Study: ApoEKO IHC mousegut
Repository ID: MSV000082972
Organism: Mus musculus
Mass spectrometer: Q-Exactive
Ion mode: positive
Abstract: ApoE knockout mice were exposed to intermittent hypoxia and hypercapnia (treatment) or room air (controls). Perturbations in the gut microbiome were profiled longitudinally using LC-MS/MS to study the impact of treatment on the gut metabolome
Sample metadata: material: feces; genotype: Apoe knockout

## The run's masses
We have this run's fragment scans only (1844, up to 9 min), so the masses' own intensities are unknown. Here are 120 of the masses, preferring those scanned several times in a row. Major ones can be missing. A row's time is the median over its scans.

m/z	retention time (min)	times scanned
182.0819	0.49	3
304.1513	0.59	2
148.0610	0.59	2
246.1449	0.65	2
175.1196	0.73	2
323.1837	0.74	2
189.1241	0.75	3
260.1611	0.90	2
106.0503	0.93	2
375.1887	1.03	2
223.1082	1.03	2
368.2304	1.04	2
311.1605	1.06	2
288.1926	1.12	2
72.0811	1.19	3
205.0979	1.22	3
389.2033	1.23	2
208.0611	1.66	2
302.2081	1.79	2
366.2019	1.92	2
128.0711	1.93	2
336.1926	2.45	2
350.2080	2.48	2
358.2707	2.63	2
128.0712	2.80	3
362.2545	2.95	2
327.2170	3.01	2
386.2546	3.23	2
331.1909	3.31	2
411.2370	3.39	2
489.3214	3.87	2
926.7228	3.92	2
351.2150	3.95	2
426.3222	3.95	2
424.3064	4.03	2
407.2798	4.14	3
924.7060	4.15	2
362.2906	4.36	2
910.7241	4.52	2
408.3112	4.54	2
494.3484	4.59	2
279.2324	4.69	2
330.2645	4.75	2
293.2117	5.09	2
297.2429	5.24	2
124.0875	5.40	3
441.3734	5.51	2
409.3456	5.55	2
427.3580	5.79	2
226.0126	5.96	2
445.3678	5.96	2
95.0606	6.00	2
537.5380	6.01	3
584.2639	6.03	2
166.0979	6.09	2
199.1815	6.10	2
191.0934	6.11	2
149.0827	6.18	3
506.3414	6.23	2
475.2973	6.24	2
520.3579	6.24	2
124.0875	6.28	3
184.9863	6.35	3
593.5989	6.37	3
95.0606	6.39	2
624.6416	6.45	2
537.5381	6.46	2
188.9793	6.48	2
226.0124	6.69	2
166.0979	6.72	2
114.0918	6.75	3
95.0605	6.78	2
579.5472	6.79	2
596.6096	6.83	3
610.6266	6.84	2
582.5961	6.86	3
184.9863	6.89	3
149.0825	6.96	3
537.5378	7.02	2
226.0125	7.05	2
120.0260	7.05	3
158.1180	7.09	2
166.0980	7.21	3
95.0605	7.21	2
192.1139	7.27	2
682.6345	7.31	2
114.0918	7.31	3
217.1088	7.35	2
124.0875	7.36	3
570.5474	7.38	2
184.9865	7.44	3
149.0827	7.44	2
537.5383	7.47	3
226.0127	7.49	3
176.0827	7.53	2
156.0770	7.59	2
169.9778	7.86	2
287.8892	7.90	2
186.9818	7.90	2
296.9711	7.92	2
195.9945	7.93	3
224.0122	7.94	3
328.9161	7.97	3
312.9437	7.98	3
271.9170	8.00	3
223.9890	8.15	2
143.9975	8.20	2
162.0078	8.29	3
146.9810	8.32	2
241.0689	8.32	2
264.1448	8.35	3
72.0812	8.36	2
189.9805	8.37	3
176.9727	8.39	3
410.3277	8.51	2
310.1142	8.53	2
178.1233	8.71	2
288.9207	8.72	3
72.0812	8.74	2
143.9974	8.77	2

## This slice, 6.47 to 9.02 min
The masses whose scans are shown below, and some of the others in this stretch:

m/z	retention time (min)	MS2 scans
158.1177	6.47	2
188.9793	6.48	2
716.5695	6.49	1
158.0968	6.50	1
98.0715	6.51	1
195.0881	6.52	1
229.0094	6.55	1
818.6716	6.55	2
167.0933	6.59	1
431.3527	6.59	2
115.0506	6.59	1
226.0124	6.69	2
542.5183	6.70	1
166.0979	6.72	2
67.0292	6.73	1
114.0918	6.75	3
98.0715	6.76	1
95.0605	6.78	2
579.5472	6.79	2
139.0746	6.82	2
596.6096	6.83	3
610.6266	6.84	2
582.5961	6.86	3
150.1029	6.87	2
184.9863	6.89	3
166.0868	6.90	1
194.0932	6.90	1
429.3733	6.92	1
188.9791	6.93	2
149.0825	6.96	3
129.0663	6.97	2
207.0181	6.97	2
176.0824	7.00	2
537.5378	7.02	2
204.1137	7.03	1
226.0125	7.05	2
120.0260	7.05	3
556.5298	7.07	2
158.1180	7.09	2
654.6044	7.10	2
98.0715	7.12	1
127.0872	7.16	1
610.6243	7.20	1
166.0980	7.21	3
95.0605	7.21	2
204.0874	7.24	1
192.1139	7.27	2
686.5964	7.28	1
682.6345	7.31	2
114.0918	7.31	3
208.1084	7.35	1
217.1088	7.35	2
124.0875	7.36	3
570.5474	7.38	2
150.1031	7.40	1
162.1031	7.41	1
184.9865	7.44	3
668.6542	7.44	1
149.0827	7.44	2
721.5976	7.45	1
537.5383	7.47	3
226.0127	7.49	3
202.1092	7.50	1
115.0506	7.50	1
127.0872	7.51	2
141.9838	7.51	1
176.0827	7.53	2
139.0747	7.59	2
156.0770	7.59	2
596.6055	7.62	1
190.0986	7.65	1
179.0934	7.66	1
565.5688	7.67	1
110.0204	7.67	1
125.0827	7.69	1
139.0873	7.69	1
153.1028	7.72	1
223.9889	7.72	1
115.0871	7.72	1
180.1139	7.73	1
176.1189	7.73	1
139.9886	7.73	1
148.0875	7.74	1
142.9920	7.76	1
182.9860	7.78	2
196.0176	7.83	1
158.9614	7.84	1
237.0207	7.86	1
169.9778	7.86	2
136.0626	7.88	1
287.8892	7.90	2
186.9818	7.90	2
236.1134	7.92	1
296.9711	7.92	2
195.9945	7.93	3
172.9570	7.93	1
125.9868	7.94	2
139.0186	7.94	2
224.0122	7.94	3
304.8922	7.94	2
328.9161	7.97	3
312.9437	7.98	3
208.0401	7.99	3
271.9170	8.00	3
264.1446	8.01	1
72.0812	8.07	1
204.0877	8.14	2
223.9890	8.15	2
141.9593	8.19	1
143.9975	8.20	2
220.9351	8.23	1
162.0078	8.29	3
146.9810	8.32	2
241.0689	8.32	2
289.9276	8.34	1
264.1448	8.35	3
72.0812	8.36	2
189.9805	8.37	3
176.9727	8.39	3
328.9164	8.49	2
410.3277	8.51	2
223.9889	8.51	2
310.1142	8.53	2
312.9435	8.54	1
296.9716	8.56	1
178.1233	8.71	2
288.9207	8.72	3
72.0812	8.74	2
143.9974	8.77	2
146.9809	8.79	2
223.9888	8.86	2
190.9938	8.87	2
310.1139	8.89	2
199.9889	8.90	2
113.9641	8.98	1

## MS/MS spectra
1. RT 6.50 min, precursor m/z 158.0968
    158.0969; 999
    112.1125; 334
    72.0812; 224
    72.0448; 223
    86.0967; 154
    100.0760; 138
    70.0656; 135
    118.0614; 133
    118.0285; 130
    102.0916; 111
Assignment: Ion formula probably C11H12N+. This spectrum alone may not be enough to confirm it.

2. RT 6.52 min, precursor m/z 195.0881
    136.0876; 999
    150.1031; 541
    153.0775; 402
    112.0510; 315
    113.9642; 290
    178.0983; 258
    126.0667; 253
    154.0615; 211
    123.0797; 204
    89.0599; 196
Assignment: Neutral losses: C2H2O to 153.0775. Ion formula probably C8H11N4O2+. Another ion of the same compound would help confirm this.

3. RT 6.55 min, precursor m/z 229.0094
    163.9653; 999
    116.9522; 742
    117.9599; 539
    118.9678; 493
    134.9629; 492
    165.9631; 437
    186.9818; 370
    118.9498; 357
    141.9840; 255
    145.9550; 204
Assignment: Likely inorganic or metal-containing ion.

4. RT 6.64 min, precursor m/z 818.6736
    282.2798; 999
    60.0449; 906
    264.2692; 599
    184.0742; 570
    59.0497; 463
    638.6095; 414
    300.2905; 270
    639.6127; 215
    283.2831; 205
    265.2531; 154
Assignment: Neutral losses: C6H12O6 to 638.6095. Low-mass fragments fit 60.0449 C2H6NO+, 59.0497 C3H7O+. No confident formula. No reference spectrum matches.

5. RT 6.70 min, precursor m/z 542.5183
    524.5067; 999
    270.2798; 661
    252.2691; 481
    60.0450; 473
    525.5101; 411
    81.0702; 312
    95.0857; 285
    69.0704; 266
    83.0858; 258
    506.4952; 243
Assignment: Low-mass fragments fit 95.0857 C7H11+, 83.0858 C6H11+, 81.0702 C6H9+, 69.0704 C5H9+, 60.0450 C2H6NO+. No confident formula. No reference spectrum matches.

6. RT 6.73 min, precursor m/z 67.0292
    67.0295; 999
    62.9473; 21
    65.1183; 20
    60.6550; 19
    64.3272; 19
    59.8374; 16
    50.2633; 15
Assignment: Ion formula probably C3H3N2+. May be an in-source fragment.

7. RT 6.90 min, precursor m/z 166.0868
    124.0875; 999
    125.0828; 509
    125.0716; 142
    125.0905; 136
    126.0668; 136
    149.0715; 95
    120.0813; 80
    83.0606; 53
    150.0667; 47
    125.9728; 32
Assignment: Ion formula probably C9H12NO2+.

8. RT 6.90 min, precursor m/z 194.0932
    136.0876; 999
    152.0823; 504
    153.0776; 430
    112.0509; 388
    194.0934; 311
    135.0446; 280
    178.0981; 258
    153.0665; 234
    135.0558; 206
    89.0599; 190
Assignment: Neutral losses: C2H2O to 152.0823. C9H12N3O2+; most likely C9H11N3O2 as [M+H]+. No structure assigned.

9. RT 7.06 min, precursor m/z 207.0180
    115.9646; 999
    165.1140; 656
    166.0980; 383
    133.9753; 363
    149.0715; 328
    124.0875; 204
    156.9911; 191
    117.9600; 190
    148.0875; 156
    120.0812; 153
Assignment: No confident formula. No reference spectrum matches.

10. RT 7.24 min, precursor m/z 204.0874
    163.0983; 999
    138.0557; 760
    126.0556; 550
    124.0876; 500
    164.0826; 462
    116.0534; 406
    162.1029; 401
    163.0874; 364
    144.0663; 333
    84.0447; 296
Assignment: Neutral losses: C2H4O2 to 144.0663. Composition C8H14NO5+; not identified further.

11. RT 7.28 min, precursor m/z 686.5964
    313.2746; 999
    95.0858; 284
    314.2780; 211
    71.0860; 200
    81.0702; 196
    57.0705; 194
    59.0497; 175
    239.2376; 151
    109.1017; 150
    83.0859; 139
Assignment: C40H80NO7+; most likely C40H76O7 as [M+NH4]+. No structure assigned.

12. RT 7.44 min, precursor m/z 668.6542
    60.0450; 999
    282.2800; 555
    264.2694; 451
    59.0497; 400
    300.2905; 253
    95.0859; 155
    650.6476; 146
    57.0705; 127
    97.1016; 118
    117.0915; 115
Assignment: Probably Cer 42:0;O3, C42H85NO4, as [M+H]+.

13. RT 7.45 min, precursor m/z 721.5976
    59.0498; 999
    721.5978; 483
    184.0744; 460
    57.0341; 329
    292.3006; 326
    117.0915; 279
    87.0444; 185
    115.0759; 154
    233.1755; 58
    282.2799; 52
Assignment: Low-mass fragments fit 117.0915 C6H13O2+, 115.0759 C6H11O2+, 87.0444 C4H7O2+, 59.0498 C3H7O+, 57.0341 C3H5O+. No confident formula. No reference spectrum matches.

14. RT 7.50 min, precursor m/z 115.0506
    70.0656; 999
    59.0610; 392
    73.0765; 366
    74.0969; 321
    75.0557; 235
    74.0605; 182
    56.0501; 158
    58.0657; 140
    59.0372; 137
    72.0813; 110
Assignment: Ion formula probably C4H7N2O2+. This spectrum alone may not be enough to confirm it. Much of the strong signal is not assigned to this ion.

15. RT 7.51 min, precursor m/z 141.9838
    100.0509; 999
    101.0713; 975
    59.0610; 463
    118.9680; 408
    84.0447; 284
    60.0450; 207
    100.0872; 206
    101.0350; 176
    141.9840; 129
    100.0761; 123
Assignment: No confident formula. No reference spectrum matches.

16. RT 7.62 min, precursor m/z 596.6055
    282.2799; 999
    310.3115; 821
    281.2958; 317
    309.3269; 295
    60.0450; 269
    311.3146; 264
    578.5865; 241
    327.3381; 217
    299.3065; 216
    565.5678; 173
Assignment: Low-mass fragments fit 60.0450 C2H6NO+. No confident formula. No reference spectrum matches.

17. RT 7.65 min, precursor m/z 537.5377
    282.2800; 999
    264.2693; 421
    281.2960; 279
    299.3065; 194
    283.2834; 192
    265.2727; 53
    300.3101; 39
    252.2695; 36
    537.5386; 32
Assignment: Ion formula probably C34H69N2O2+.
Structure candidates for C34H68N2O2 [M+H]+, most likely first:
- N-[2-(hexadecanoylamino)ethyl]hexadecanamide, CCCCCCCCCCCCCCCC(=O)NCCNC(=O)CCCCCCCCCCCCCCC: 0.17
- N-(2-aminoethyl)-N-hexadecanoylhexadecanamide, CCCCCCCCCCCCCCCC(=O)N(CCN)C(=O)CCCCCCCCCCCCCCC: 0.04
- not listed: 0.79

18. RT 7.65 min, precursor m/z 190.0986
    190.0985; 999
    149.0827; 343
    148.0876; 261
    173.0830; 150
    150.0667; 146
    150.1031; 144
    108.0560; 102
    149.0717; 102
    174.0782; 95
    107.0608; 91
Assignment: Neutral losses: C2H2O to 148.0876. Ion formula probably C10H12N3O+. This scan alone may not settle the call.

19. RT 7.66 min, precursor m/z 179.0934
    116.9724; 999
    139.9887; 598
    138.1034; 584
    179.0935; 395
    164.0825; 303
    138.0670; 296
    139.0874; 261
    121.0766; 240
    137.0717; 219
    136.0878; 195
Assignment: Neutral losses: HNCO to 136.0878. Ion formula probably C8H11N4O+. May be an in-source fragment.

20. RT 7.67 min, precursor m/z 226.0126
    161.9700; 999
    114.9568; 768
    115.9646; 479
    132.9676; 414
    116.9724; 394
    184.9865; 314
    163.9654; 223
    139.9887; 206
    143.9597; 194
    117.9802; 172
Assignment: Likely inorganic or metal-containing ion.

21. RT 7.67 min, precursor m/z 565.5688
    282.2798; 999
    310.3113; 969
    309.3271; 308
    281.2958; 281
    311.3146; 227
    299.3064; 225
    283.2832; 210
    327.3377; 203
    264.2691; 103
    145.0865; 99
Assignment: [M+H]+ of C36H72N2O2; probably N-[2-(hexadecanoylamino)ethyl]octadecanamide, CCCCCCCCCCCCCCCCCC(=O)NCCNC(=O)CCCCCCCCCCCCCCC or a near isomer.

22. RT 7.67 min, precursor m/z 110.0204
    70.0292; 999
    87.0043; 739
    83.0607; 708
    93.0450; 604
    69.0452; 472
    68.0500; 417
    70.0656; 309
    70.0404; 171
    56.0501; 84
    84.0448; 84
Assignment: Low-mass fragments fit 70.0292 C3H4NO+. No confident formula. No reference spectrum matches.

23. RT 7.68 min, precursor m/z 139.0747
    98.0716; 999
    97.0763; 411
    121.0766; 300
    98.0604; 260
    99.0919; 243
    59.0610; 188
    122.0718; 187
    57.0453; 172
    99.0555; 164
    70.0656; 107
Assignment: Low-mass fragments fit 122.0718 C6H8N3+, 98.0716 C4H8N3+, 98.0604 C5H8NO+, 97.0763 C5H9N2+, 59.0610 C2H7N2+. No confident formula. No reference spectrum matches.

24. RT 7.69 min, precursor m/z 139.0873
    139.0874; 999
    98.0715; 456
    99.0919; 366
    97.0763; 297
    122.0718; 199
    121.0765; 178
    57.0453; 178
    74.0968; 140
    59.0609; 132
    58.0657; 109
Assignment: Neutral losses: H2O to 121.0765, C2H2O to 97.0763. Ion formula probably C7H11N2O+. This scan alone may not settle the call.

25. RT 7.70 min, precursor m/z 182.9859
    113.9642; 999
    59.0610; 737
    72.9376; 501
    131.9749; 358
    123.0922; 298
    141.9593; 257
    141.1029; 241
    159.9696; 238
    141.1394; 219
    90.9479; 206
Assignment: Likely inorganic or metal-containing ion. This scan alone may not settle the call.

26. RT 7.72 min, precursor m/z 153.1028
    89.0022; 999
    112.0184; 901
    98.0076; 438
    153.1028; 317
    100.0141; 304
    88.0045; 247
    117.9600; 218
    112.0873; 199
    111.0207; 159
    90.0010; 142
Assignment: Ion formula probably C8H13N2O+. This scan alone may not settle the call. Much of the strong signal is not assigned to this ion.

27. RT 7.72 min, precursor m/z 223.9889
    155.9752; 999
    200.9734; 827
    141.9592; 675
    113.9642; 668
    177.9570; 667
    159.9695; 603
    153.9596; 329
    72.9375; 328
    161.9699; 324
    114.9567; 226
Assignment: Likely inorganic or metal-containing ion.

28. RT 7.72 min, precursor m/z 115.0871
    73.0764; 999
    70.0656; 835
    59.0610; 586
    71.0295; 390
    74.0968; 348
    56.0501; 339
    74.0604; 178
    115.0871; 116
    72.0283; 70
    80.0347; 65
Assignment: Neutral losses: C2H2O to 73.0764, CH3NO to 70.0656. C5H11N2O+; most likely C5H10N2O as [M+H]+. No structure assigned.

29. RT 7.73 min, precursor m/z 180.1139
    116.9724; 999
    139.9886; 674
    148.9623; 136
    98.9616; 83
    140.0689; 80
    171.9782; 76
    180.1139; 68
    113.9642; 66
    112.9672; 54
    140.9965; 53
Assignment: Ion formula probably C9H14N3O+. This scan alone may not settle the call. Much of the strong signal is not assigned to this ion.

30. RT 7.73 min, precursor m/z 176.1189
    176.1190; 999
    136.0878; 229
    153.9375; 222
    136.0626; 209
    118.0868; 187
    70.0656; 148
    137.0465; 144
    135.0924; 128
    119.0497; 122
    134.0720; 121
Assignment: Neutral losses: C3H6 to 134.0720. Composition C10H14N3+; not identified further. This scan alone may not settle the call.

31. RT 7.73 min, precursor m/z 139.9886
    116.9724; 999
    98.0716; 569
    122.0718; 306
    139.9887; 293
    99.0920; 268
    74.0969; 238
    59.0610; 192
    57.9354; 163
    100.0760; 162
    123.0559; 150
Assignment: Likely inorganic or metal-containing ion. This scan alone may not settle the call.

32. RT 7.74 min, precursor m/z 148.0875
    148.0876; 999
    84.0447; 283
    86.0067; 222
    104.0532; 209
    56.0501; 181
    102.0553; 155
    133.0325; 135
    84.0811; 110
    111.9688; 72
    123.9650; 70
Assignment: Ion formula probably C8H10N3+. This spectrum alone may not be enough to confirm it.

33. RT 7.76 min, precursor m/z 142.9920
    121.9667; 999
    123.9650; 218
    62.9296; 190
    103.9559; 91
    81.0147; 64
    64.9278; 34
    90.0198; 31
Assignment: Probably not a sample metabolite as such: copper adduct ion, CuC6H8+.

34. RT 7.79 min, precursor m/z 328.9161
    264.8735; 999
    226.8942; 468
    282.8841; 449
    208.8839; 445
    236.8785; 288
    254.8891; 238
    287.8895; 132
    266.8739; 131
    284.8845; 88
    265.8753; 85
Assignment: Likely inorganic or metal-containing ion.

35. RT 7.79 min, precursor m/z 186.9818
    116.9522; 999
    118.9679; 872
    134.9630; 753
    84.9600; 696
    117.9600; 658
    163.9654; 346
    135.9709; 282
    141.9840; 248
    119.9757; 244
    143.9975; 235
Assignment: Likely inorganic or metal-containing ion.

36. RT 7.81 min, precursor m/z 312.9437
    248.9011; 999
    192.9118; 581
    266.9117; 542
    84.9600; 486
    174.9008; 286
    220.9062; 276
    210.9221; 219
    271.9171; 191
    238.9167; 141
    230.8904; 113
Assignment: Likely inorganic or metal-containing ion.

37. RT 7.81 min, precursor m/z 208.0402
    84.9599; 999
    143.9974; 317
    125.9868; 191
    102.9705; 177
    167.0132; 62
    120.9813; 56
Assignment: Probably not a sample metabolite as such: calcium adduct ion, CaC7H10N3O2+.

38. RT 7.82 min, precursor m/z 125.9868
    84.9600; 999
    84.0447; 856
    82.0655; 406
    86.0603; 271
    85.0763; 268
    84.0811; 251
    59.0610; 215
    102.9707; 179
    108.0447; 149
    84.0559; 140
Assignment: No confident formula. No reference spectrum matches.

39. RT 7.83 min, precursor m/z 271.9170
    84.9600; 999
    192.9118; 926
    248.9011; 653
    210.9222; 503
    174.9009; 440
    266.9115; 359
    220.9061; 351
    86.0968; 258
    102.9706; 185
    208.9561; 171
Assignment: Likely inorganic or metal-containing ion.

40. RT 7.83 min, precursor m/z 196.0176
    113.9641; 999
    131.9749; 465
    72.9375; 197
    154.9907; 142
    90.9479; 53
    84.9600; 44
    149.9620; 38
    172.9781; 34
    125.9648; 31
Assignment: Likely inorganic or metal-containing ion.

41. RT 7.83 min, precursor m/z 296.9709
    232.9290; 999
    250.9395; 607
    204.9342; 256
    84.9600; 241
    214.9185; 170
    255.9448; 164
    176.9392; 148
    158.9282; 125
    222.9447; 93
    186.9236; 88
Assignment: Likely inorganic or metal-containing ion.

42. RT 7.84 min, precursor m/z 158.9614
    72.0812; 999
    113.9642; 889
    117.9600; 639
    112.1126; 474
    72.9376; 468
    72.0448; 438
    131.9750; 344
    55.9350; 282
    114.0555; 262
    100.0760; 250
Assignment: Likely salt cluster ion. This scan alone may not settle the call.

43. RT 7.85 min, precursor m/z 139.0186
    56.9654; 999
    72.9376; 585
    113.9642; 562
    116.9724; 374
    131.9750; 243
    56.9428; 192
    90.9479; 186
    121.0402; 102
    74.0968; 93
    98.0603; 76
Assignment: Likely inorganic or metal-containing ion. This scan alone may not settle the call.

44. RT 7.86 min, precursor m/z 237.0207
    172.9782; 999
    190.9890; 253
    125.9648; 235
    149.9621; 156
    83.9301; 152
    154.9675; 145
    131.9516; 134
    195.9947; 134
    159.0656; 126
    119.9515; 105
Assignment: Likely inorganic or metal-containing ion.

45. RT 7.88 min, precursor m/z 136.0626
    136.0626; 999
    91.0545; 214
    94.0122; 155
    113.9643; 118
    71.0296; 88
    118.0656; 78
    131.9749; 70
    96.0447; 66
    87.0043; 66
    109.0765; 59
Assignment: Ion formula probably C5H6N5+.

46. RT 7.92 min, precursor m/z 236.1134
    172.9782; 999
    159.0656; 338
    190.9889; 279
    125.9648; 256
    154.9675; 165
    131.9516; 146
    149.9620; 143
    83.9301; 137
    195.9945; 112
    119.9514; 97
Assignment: Composition C9H18NO6+; not identified further. Much of the strong signal is not assigned to this ion.

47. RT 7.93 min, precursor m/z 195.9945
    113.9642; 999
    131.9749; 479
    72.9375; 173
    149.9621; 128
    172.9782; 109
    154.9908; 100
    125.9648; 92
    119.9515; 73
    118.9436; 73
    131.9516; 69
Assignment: Likely inorganic or metal-containing ion.

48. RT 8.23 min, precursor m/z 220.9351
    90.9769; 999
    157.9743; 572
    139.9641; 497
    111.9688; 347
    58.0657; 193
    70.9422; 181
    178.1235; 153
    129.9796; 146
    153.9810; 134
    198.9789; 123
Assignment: Likely inorganic or metal-containing ion.

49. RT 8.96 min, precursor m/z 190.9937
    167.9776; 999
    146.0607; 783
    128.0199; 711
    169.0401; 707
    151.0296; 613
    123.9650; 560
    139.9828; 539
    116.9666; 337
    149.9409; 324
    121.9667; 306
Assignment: Likely inorganic or metal-containing ion. This scan alone may not settle the call.

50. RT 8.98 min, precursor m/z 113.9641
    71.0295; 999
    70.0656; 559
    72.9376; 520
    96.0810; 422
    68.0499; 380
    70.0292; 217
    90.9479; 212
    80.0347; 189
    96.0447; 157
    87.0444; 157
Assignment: No confident formula. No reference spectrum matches.

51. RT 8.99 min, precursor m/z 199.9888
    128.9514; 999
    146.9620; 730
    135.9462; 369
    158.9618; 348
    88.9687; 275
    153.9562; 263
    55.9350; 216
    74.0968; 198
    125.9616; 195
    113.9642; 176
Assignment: Likely inorganic or metal-containing ion.

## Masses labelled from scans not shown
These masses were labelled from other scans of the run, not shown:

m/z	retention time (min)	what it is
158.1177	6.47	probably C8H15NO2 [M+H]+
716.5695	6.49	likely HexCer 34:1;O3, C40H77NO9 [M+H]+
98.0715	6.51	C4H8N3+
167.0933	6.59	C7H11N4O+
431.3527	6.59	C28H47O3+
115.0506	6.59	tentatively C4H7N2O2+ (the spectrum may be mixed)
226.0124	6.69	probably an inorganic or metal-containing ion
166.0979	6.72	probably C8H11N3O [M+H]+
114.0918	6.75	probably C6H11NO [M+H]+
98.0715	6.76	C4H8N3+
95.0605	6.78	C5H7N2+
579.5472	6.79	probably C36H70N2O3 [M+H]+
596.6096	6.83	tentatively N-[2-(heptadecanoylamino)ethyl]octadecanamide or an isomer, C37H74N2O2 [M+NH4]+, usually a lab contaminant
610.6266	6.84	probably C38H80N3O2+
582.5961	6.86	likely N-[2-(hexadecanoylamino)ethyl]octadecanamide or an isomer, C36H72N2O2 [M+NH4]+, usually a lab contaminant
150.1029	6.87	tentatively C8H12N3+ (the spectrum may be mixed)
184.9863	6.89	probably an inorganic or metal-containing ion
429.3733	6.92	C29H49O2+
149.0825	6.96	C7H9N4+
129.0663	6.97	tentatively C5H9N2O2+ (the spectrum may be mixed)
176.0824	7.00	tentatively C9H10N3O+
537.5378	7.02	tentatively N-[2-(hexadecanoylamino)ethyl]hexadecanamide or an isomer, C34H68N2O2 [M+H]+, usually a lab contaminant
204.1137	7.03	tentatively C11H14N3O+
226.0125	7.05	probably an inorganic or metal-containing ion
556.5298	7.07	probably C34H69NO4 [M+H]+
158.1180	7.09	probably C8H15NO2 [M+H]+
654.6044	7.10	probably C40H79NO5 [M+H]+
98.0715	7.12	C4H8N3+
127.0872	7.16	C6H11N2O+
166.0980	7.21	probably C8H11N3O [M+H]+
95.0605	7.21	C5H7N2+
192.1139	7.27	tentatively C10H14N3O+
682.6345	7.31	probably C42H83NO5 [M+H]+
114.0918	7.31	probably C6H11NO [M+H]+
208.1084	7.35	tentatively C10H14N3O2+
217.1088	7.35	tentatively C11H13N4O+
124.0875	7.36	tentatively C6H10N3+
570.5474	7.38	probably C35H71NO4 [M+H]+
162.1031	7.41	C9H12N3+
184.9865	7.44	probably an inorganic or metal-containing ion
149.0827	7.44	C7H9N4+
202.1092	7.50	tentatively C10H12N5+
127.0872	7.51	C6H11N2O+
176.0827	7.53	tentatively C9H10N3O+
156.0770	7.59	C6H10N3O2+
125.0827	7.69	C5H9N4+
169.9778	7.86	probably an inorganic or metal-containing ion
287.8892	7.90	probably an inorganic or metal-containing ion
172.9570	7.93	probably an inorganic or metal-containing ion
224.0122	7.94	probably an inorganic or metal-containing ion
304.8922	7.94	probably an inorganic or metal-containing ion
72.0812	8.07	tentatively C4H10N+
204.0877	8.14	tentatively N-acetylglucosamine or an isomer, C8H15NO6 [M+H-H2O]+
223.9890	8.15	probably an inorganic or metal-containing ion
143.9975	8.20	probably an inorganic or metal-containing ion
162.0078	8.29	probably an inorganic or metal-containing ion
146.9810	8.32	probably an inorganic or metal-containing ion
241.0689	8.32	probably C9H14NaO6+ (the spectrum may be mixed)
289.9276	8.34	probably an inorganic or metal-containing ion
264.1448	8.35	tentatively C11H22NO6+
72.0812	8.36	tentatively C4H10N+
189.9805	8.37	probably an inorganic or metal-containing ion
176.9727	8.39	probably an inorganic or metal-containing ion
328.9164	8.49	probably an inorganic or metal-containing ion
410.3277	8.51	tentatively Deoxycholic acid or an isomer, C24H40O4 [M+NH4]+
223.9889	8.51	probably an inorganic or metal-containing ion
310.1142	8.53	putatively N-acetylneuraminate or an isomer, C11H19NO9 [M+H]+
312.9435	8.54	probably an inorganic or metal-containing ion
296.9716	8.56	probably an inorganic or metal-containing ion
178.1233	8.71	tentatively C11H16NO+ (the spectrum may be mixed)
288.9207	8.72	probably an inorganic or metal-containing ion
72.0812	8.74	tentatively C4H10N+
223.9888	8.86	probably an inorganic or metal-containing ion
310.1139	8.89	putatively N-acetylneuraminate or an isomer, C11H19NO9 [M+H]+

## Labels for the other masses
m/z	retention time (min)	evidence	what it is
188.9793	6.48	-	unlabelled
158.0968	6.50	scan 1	tentatively C11H12N+
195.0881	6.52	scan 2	tentatively C8H11N4O2+
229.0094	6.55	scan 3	probably an inorganic or metal-containing ion
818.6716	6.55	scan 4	unlabelled
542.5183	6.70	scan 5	unlabelled
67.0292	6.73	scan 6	tentatively C3H3N2+
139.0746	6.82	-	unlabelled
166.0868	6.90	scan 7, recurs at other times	tentatively C9H12NO2+ (perhaps background, or a peak's tail)
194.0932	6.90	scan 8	probably C9H11N3O2 [M+H]+
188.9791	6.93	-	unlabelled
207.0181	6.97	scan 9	unlabelled
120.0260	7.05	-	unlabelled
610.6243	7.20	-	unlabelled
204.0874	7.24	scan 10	probably C8H14NO5+
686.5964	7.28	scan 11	probably C40H76O7 [M+NH4]+
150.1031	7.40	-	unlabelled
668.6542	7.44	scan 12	likely Cer 42:0;O3, C42H85NO4 [M+H]+
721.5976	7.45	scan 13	unlabelled
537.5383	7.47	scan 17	tentatively C34H69N2O2+
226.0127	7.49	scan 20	probably an inorganic or metal-containing ion
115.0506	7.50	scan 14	tentatively C4H7N2O2+ (the spectrum may be mixed)
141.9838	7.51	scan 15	unlabelled
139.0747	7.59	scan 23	unlabelled
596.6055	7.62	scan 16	unlabelled
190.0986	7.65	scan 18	tentatively C10H12N3O+
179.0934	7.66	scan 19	tentatively C8H11N4O+
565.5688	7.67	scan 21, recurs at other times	likely N-[2-(hexadecanoylamino)ethyl]octadecanamide or an isomer, C36H72N2O2 [M+H]+, usually a lab contaminant (perhaps background, or a peak's tail)
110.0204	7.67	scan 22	unlabelled
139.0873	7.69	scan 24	tentatively C7H11N2O+
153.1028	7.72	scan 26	tentatively C8H13N2O+ (the spectrum may be mixed)
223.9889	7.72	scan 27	probably an inorganic or metal-containing ion
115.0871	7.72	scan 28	probably C5H10N2O [M+H]+
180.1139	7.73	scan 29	tentatively C9H14N3O+ (the spectrum may be mixed)
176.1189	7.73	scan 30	probably C10H14N3+
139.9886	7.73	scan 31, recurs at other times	probably an inorganic or metal-containing ion (perhaps background, or a peak's tail)
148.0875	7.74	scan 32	tentatively C8H10N3+
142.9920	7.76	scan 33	probably a copper adduct ion
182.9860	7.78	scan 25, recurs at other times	probably an inorganic or metal-containing ion (perhaps background, or a peak's tail)
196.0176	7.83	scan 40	probably an inorganic or metal-containing ion
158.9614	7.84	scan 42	probably a salt cluster ion
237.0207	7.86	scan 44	probably an inorganic or metal-containing ion
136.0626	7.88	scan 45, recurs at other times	tentatively C5H6N5+ (perhaps background, or a peak's tail)
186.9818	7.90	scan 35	probably an inorganic or metal-containing ion
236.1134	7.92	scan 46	probably C9H18NO6+ (the spectrum may be mixed)
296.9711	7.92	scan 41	probably an inorganic or metal-containing ion
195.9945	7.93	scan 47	probably an inorganic or metal-containing ion
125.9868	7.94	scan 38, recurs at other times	unlabelled (perhaps background, or a peak's tail)
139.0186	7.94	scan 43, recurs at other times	probably an inorganic or metal-containing ion (perhaps background, or a peak's tail)
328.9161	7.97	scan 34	probably an inorganic or metal-containing ion
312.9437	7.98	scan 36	probably an inorganic or metal-containing ion
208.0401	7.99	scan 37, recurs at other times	probably a calcium adduct ion (perhaps background, or a peak's tail)
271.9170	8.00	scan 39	probably an inorganic or metal-containing ion
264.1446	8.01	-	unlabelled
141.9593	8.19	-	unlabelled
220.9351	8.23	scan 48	probably an inorganic or metal-containing ion
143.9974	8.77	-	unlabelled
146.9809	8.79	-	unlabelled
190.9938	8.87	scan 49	probably an inorganic or metal-containing ion
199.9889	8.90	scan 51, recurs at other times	probably an inorganic or metal-containing ion (perhaps background, or a peak's tail)
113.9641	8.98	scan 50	unlabelled